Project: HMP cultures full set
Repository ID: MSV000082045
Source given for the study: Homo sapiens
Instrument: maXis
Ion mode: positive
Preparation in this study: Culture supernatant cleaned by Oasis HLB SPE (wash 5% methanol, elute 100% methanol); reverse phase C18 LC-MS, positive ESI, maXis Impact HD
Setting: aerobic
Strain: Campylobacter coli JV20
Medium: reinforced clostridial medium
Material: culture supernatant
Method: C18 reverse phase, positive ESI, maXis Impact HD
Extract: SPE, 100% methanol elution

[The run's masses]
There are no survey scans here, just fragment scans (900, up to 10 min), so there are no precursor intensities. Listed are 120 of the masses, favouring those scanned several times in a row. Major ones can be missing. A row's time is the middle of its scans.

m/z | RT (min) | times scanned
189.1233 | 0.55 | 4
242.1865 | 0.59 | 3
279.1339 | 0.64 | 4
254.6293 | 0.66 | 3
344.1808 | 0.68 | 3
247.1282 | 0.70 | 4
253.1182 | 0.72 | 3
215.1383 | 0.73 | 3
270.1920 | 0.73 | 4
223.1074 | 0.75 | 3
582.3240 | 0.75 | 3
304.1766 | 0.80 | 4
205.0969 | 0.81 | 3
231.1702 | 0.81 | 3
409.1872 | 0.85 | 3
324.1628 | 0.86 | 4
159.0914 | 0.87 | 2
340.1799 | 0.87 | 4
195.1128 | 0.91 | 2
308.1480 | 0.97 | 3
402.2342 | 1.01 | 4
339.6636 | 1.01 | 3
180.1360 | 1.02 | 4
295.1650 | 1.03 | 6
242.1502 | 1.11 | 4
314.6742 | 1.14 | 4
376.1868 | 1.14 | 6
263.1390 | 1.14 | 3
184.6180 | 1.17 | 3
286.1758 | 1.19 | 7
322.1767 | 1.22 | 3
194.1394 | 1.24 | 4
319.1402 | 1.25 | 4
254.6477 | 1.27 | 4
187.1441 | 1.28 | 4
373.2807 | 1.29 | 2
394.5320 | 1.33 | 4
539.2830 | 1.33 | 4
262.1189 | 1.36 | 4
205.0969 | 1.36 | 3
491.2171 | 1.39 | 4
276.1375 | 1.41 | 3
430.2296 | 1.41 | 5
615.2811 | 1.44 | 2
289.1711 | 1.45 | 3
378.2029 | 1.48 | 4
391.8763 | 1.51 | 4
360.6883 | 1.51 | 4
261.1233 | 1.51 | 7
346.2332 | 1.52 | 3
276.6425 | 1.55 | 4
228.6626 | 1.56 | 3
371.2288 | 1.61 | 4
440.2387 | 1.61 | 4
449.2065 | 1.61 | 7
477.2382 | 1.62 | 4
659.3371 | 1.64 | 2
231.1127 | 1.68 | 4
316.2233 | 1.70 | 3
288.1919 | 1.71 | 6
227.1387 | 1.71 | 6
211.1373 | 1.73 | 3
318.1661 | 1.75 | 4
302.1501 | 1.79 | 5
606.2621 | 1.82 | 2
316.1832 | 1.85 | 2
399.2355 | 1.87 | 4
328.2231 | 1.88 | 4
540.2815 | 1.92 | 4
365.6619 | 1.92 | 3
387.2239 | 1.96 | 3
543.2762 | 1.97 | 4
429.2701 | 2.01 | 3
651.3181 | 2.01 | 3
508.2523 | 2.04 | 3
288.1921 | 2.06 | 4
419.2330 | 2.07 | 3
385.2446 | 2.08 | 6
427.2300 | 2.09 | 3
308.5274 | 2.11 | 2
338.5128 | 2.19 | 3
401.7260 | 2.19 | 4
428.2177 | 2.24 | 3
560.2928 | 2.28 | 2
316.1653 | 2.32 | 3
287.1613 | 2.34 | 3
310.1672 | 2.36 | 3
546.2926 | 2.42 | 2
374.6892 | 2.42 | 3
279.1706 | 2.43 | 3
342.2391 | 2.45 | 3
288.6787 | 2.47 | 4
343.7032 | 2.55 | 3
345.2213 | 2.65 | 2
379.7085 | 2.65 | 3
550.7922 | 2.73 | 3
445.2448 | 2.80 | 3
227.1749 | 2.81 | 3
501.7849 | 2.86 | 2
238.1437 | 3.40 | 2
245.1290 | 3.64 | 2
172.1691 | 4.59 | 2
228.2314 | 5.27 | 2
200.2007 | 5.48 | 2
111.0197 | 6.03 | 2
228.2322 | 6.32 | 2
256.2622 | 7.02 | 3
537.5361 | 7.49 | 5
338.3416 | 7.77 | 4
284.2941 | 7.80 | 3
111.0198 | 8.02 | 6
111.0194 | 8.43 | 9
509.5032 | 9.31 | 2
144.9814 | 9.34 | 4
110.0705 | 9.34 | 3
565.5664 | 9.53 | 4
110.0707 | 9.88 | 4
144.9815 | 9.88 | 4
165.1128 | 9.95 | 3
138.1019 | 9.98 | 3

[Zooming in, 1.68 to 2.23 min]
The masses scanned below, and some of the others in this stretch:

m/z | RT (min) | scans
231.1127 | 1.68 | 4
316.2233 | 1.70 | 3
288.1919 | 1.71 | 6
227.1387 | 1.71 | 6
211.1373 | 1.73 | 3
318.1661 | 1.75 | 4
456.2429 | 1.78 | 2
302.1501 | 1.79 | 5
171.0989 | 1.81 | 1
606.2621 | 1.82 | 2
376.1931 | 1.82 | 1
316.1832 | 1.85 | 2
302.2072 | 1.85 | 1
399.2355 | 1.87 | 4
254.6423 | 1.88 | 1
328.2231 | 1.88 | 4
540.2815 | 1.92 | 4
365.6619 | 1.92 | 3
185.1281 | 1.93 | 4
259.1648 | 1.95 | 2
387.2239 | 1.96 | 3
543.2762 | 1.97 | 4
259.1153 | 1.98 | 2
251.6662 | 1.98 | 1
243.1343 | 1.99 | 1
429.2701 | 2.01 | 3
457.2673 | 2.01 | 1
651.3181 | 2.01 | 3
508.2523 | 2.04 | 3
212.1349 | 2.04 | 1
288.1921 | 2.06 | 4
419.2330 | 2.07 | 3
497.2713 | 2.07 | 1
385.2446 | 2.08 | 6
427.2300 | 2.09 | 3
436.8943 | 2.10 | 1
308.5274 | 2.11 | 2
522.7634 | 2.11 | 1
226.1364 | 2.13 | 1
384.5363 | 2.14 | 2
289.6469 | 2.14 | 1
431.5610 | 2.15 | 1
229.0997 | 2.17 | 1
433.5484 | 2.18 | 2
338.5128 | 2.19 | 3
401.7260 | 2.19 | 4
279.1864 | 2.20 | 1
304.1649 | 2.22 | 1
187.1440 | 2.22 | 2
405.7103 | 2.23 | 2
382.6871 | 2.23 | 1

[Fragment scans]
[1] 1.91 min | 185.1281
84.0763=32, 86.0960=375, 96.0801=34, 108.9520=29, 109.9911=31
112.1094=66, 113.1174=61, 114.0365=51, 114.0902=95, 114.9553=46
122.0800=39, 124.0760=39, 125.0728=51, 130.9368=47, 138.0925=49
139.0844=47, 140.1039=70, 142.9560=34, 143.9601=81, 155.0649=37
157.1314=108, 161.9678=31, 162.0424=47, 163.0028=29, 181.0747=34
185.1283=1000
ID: Likely formula C9H16N2O2 ([M+H]+, ion C9H17N2O2+).

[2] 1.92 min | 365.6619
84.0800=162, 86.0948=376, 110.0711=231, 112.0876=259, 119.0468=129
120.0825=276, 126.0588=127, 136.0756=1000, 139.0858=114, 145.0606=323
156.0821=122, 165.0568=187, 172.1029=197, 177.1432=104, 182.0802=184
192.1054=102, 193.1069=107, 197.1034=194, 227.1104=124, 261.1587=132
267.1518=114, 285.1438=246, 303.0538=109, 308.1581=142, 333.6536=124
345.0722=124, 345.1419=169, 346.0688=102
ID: Small ions: 136.0756 C8H10NO+, 86.0948 C5H12N+, 84.0800 C5H10N+. Possible markers: 136.0756 (tyrosine immonium), 86.0948 (leucine or isoleucine immonium), 84.0800 (lysine or pipecolate immonium).

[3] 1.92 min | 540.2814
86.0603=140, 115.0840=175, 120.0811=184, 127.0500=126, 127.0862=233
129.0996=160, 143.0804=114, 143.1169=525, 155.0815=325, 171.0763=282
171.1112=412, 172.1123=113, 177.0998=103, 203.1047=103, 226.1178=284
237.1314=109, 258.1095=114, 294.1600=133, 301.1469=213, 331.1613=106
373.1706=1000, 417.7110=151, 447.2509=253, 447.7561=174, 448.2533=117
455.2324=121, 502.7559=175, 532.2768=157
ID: Small ions: 143.0804 C6H11N2O2+, 86.0603 C4H8NO+.

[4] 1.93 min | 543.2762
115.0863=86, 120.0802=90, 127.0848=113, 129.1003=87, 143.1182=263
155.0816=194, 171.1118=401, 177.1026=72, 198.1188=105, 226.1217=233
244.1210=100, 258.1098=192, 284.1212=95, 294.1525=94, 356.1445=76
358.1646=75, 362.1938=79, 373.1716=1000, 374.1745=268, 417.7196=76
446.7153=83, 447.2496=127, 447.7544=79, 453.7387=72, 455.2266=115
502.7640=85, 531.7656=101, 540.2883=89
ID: Likely formula C23H38N6O9 ([M+H]+, ion C23H39N6O9+). This scan alone may not settle the call.
Candidates for C23H38N6O9 [M+H]+, with the chance of each:
- CCC(C)C(NC(=O)CN)C(=O)N1CCCC1C(=O)NC(CCC(N)=O)C(=O)NC(CCC(=O)O)C(=O)O (in silico) (11%)
- CC(C)CC(NC(=O)CN)C(=O)N1CCCC1C(=O)NC(CCC(N)=O)C(=O)NC(CCC(=O)O)C(=O)O (in silico) (9%)
- none of these (80%)
Fragment ions:
- 455.2266 = C21H33N3O8+•
- 358.1646 = C20H24NO5+
- 356.1445 = C15H22N3O7+
- 226.1217 = C15H16NO+
- 177.1026 = C10H13N2O+
- 171.1118 = C8H15N2O2+
- 155.0816 = C7H11N2O2+
- 143.1182 = C7H15N2O+
- 115.0863 = C5H11N2O+

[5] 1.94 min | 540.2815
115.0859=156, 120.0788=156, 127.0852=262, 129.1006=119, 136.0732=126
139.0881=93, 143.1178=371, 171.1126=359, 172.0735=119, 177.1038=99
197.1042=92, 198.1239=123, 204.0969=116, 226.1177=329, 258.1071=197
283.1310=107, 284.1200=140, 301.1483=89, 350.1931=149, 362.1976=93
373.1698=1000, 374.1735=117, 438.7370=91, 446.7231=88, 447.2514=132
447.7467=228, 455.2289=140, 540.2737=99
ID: Small ions: 143.1178 C7H15N2O+, 115.0859 C5H11N2O+.

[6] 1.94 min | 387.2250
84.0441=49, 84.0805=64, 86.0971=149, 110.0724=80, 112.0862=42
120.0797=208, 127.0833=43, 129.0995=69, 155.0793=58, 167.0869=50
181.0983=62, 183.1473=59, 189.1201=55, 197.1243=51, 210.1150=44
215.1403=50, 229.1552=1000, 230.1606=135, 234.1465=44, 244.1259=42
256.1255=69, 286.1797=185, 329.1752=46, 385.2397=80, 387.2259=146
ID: Likely formula C17H30N4O6 ([M+H]+, ion C17H31N4O6+). This scan alone may not settle the call.
Fragment ions:
- 387.2259 = C17H31N4O6+ (precursor)
- 229.1552 = C11H21N2O3+
- 215.1403 = C15H19O+
- 197.1243 = C5H17N4O4+
- 183.1473 = C10H19N2O+
- 112.0862 = C5H10N3+
- 86.0971 = C5H12N+
- 84.0805 = C5H10N+
- 84.0441 = C4H6NO+

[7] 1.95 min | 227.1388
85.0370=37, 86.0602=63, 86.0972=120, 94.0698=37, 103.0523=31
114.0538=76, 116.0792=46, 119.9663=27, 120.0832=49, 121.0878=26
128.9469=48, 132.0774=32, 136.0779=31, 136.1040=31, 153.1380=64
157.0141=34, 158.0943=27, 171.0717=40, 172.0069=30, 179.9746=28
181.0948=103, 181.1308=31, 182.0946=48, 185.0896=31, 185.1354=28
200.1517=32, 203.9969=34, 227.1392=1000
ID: Likely formula C11H18N2O3 ([M+H]+, ion C11H19N2O3+).

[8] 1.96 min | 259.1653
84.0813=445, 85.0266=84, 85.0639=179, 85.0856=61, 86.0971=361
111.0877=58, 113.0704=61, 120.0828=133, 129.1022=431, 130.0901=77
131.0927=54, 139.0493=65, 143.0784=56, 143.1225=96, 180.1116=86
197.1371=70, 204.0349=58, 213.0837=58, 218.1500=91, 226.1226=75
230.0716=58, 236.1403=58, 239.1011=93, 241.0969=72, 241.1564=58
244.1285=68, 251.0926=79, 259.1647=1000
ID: Likely formula C12H22N2O4 ([M+H]+, ion C12H23N2O4+). Likely class: Carboxylic acids and derivatives.
Fragment ions:
- 259.1647 = C12H23N2O4+ (precursor)
- 139.0493 = C6H7N2O2+
- 113.0704 = C5H9N2O+
- 86.0971 = C5H12N+
- 85.0639 = C5H9O+
- 84.0813 = C5H10N+

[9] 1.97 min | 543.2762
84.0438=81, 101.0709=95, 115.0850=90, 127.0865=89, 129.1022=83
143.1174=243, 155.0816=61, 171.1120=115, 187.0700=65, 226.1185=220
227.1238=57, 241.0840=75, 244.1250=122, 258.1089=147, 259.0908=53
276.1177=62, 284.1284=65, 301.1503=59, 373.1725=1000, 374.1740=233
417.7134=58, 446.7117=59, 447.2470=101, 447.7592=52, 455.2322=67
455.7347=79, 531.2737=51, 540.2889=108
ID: Likely formula C23H38N6O9 ([M+H]+, ion C23H39N6O9+). This scan alone may not settle the call.
Fragment ions:
- 284.1284 = C17H18NO3+
- 276.1177 = C10H18N3O6+
- 244.1250 = C5H18N5O6+
- 241.0840 = C15H13O3+
- 226.1185 = C10H16N3O3+
- 187.0700 = C7H11N2O4+
- 171.1120 = C8H15N2O2+
- 155.0816 = C7H11N2O2+
- 143.1174 = C7H15N2O+
- 127.0865 = C6H11N2O+
- 101.0709 = C4H9N2O+
- 84.0438 = C4H6NO+

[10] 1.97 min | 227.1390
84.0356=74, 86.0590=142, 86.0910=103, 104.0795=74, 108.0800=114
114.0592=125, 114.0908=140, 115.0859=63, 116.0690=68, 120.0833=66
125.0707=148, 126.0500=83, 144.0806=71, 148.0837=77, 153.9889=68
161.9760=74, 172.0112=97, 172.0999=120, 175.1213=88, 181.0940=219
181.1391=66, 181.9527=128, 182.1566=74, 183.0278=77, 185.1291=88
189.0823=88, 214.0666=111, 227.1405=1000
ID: Small ions: 116.0690 C5H10NO2+, 115.0859 C5H11N2O+, 108.0800 C7H10N+, 86.0590 C4H8NO+.

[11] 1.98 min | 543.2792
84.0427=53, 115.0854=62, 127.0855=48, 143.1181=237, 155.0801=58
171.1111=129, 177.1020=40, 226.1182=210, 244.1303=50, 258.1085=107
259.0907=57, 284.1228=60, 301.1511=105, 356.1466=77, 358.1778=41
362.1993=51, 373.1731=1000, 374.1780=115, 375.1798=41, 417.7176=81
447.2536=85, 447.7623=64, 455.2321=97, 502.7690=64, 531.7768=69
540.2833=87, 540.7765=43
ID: Likely formula C23H38N6O9 ([M+H]+, ion C23H39N6O9+). This scan alone may not settle the call.
Fragment ions:
- 373.1731 = C20H25N2O5+
- 362.1993 = C14H28N5O6+
- 358.1778 = C12H28N3O9+
- 356.1466 = C20H22NO5+
- 284.1228 = C12H18N3O5+
- 226.1182 = C10H16N3O3+
- 177.1020 = C10H13N2O+
- 171.1111 = C8H15N2O2+
- 155.0801 = C7H11N2O2+
- 143.1181 = C7H15N2O+
- 127.0855 = C6H11N2O+
- 115.0854 = C5H11N2O+

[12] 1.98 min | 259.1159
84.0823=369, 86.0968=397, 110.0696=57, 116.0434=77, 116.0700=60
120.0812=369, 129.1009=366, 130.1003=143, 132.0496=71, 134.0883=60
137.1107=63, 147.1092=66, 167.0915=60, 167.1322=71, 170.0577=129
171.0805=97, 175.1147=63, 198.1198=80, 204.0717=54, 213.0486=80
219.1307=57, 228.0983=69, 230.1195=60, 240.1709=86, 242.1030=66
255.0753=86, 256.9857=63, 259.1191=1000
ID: Small ions: 116.0700 C5H10NO2+, 86.0968 C5H12N+. Possible markers: 86.0968 (leucine or isoleucine immonium).

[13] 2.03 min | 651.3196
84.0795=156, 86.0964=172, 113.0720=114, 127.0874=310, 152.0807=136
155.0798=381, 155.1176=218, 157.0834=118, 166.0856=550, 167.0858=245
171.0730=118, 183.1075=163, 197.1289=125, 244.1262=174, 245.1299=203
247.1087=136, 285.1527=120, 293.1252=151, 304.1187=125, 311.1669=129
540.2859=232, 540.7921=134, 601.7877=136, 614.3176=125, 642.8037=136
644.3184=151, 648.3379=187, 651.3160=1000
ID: Small ions: 86.0964 C5H12N+, 84.0795 C5H10N+. Possible markers: 86.0964 (leucine or isoleucine immonium), 84.0795 (lysine or pipecolate immonium).

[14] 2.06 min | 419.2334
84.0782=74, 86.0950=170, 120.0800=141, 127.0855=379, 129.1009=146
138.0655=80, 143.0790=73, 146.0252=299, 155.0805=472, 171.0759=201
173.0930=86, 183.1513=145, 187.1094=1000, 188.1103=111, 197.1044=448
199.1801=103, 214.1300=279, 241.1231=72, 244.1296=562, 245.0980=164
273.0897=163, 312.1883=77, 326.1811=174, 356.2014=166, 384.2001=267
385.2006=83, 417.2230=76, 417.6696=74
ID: Small ions: 86.0950 C5H12N+. Possible markers: 86.0950 (leucine or isoleucine immonium).

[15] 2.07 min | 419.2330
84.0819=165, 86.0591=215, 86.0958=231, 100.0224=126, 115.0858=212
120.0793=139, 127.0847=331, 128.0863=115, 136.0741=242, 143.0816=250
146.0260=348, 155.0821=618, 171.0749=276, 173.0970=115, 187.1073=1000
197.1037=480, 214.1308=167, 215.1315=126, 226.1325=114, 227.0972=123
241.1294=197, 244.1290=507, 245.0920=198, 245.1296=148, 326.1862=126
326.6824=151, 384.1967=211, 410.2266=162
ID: Small ions: 115.0858 C5H11N2O+, 86.0958 C5H12N+, 86.0591 C4H8NO+. Possible markers: 86.0958 (leucine or isoleucine immonium).

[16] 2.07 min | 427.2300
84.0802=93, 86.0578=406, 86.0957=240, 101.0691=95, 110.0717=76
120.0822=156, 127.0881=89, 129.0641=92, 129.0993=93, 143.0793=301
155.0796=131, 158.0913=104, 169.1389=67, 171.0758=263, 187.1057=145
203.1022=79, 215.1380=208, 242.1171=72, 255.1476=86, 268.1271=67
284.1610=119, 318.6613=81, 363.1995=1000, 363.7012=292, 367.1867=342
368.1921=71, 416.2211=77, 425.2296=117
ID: Small ions: 86.0957 C5H12N+, 84.0802 C5H10N+. Possible markers: 86.0957 (leucine or isoleucine immonium).

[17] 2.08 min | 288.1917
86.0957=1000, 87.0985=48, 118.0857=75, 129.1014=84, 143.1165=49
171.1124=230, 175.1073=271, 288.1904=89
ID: Tentatively Ile-Gly-Val, CCC(C)C(N)C(=O)NCC(=O)NC(C(=O)O)C(C)C or a related isomer (C13H25N3O4, [M+H]+).
Fragment ions:
- 288.1904 = C13H26N3O4+ (precursor)
- 175.1073 = C7H15N2O3+
- 171.1124 = C8H15N2O2+
- 143.1165 = C7H15N2O+
- 118.0857 = C5H12NO2+
- 86.0957 = C5H12N+

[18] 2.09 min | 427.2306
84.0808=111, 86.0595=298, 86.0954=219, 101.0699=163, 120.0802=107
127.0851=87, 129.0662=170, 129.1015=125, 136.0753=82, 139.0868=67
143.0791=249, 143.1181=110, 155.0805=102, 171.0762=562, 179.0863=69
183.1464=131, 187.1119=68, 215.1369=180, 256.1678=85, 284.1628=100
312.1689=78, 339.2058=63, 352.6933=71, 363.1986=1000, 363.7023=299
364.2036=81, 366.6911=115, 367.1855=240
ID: Small ions: 143.1181 C7H15N2O+, 139.0868 C7H11N2O+, 101.0699 C4H9N2O+, 86.0954 C5H12N+, 86.0595 C4H8NO+, 84.0808 C5H10N+. Possible markers: 86.0954 (leucine or isoleucine immonium).

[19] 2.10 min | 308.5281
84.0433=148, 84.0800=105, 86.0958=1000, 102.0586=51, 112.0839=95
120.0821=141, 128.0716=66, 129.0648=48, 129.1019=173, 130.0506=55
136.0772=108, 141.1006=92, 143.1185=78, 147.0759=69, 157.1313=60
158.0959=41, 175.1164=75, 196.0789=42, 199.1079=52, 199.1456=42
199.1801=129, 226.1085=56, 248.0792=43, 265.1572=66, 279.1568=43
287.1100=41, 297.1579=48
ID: Small ions: 86.0958 C5H12N+, 84.0800 C5H10N+. Possible markers: 86.0958 (leucine or isoleucine immonium).

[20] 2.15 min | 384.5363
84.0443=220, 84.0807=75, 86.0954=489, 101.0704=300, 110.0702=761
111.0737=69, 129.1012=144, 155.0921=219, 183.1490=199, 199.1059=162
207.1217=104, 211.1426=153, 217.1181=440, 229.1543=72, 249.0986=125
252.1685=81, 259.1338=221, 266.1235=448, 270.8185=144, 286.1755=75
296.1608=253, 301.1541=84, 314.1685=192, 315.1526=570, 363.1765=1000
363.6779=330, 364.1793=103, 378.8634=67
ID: Small ions: 101.0704 C4H9N2O+, 86.0954 C5H12N+, 84.0807 C5H10N+, 84.0443 C4H6NO+. Possible markers: 86.0954 (leucine or isoleucine immonium), 84.0443 (glutamate or glutamine fragment).

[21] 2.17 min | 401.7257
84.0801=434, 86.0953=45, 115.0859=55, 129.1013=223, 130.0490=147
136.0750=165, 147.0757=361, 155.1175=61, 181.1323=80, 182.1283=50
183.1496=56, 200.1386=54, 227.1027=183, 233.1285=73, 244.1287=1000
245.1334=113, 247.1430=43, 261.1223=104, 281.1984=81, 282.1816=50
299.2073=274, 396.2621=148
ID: Small ions: 130.0490 C5H8NO3+, 115.0859 C5H11N2O+, 84.0801 C5H10N+. Possible markers: 84.0801 (lysine or pipecolate immonium).

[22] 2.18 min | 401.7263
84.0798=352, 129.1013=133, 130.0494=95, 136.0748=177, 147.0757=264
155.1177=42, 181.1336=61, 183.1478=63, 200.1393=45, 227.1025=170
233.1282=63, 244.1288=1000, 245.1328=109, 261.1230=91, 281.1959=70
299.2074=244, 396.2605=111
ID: Small ions: 130.0494 C5H8NO3+, 84.0798 C5H10N+. Possible markers: 84.0798 (lysine or pipecolate immonium).

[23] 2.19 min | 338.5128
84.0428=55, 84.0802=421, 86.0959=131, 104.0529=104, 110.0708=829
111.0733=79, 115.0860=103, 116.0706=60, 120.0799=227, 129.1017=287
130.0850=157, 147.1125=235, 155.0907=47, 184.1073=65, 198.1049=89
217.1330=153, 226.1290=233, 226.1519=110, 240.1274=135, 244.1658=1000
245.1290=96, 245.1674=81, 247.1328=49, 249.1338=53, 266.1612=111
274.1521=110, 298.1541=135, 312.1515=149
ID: Small ions: 116.0706 C5H10NO2+, 115.0860 C5H11N2O+, 86.0959 C5H12N+, 84.0802 C5H10N+. Possible markers: 84.0802 (lysine or pipecolate immonium).

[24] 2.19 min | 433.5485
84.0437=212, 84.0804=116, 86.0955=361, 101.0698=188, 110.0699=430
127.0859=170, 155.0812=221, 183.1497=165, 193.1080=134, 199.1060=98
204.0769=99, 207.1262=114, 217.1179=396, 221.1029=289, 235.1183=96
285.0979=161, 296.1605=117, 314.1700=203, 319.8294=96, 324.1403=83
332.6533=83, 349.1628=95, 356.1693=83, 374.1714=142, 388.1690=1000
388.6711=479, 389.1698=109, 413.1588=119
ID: Small ions: 101.0698 C4H9N2O+, 86.0955 C5H12N+, 84.0804 C5H10N+, 84.0437 C4H6NO+. Possible markers: 86.0955 (leucine or isoleucine immonium), 84.0437 (glutamate or glutamine fragment).

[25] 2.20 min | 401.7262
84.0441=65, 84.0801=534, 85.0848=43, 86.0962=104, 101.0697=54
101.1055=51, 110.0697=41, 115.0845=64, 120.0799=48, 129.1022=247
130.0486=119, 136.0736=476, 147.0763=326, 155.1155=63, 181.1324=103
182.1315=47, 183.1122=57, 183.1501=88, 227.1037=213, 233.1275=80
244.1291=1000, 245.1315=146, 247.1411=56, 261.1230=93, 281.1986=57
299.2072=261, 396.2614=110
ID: Small ions: 101.0697 C4H9N2O+, 86.0962 C5H12N+, 84.0801 C5H10N+, 84.0441 C4H6NO+. Possible markers: 84.0801 (lysine or pipecolate immonium).

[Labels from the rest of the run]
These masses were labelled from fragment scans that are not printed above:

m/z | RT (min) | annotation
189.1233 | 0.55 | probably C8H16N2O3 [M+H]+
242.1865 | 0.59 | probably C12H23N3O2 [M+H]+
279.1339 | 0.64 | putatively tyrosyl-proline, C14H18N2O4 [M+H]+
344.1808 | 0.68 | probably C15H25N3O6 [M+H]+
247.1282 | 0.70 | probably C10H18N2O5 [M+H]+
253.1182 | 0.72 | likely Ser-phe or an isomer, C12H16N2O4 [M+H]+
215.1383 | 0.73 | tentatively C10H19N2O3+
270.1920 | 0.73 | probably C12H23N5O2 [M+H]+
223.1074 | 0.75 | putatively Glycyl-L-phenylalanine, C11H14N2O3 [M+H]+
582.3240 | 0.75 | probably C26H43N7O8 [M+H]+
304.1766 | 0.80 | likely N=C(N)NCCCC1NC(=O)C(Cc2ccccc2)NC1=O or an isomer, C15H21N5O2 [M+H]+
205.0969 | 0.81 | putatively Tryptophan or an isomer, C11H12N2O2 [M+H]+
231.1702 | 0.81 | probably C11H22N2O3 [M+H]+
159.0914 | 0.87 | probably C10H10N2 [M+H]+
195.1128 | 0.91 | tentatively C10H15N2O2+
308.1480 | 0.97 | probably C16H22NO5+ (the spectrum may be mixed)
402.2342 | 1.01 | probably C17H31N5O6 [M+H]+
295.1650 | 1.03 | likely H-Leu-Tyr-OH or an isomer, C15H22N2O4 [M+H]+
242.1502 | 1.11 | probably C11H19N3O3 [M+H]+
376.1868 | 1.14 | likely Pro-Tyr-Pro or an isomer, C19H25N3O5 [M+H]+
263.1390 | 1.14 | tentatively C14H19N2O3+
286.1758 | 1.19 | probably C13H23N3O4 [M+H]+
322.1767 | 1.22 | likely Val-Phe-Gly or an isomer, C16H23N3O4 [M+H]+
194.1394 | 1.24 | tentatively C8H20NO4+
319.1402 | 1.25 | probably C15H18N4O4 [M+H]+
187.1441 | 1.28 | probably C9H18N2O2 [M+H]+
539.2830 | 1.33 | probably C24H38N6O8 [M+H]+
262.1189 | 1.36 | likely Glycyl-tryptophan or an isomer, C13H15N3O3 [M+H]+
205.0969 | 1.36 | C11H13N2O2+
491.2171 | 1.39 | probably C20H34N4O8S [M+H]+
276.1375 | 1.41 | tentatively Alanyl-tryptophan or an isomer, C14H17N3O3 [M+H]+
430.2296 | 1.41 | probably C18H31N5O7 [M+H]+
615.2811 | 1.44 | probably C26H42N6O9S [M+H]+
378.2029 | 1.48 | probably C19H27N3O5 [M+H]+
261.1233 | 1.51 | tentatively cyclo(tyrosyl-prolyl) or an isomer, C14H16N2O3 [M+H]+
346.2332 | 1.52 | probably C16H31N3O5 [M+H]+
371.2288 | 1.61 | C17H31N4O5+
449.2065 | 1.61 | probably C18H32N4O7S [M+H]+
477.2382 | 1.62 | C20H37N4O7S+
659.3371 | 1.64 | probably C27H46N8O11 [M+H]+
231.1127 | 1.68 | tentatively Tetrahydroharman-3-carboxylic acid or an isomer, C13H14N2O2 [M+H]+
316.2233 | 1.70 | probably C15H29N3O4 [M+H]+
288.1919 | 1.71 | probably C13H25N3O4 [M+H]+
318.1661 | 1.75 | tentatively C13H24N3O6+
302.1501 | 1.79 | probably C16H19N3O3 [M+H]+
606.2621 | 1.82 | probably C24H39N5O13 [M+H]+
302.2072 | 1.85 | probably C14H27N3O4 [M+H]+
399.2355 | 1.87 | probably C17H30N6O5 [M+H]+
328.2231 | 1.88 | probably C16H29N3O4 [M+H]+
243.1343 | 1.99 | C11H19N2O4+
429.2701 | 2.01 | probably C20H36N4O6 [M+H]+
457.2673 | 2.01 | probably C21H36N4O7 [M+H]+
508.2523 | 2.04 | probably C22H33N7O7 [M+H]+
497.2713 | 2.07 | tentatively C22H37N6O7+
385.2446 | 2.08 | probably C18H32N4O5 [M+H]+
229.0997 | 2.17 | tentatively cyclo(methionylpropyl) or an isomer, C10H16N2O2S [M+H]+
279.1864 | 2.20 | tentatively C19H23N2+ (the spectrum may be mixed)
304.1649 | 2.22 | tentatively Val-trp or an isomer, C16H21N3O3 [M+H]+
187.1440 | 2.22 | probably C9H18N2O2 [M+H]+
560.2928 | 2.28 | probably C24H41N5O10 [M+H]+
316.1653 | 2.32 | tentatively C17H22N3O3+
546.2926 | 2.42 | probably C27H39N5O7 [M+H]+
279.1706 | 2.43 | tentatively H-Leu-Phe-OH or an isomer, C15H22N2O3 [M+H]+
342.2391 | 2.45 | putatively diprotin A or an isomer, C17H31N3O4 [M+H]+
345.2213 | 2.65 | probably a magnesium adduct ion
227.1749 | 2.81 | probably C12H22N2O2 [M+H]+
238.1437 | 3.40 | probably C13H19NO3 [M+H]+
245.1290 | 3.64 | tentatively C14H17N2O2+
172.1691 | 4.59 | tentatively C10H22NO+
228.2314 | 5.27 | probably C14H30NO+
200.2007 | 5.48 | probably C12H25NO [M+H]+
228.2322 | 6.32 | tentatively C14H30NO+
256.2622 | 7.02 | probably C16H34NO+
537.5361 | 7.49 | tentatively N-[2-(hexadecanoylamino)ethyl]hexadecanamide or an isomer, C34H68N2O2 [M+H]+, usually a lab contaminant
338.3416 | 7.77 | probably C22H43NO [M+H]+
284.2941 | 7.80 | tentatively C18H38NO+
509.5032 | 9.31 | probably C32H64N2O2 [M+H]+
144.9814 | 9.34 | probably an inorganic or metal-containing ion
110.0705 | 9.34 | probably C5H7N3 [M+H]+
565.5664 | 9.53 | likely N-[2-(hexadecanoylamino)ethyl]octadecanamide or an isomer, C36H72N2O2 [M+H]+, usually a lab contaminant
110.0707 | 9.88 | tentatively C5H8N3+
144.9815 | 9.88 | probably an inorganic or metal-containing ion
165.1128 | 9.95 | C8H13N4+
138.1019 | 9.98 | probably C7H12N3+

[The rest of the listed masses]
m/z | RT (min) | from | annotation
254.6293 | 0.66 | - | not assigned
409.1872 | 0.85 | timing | probably [2M+H]+ of the molecule that gives 205.0969 (putatively Tryptophan or an isomer)
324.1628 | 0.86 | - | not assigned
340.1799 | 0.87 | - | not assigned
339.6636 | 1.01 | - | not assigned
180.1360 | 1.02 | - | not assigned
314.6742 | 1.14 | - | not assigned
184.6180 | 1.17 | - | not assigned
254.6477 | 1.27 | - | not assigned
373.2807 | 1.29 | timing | probably [2M+H]+ of the molecule that gives 187.1441 (C9H18N2O2)
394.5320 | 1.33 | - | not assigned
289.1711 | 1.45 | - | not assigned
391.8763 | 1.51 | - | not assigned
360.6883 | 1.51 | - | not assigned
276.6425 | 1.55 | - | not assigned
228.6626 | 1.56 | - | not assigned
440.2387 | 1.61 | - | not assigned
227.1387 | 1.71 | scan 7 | probably C11H18N2O3 [M+H]+
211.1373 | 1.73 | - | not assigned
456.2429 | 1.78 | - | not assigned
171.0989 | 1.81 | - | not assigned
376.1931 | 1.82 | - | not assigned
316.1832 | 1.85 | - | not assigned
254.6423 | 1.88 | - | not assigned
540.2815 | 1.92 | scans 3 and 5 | not assigned
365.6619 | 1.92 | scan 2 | not assigned
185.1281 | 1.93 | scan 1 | probably C9H16N2O2 [M+H]+
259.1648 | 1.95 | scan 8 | probably C12H22N2O4 [M+H]+
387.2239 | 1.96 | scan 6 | probably C17H30N4O6 [M+H]+
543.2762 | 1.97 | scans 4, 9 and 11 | probably C23H38N6O9 [M+H]+
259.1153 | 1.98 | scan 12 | not assigned
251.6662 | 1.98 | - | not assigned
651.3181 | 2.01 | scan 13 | not assigned
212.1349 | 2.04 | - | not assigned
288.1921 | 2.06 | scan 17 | tentatively Ile-Gly-Val or an isomer, C13H25N3O4 [M+H]+
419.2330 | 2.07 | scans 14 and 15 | not assigned
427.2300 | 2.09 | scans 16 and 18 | not assigned
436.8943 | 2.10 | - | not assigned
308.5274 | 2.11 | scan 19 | not assigned
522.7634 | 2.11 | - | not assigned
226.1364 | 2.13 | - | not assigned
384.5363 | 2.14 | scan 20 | not assigned
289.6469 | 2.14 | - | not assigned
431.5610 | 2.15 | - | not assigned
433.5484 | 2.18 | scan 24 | not assigned
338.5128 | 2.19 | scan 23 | not assigned
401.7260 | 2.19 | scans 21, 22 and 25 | not assigned
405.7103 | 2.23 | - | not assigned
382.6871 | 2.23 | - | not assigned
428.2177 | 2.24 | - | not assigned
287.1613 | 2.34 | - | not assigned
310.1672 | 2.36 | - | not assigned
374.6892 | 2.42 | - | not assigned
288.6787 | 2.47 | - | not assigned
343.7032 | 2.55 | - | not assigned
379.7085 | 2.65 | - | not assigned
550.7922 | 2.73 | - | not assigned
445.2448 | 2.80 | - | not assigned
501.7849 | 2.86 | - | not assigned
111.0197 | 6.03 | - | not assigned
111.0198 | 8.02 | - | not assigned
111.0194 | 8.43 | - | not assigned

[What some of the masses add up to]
- At 0.81 min, 2 masses probably come from one molecule, putatively Tryptophan or an isomer (C11H12N2O2): 205.0969 [M+H]+ and 409.1872 [2M+H]+.
- At 1.28 min, 2 masses probably come from one molecule, C9H18N2O2: 187.1441 [M+H]+ and 373.2807 [2M+H]+.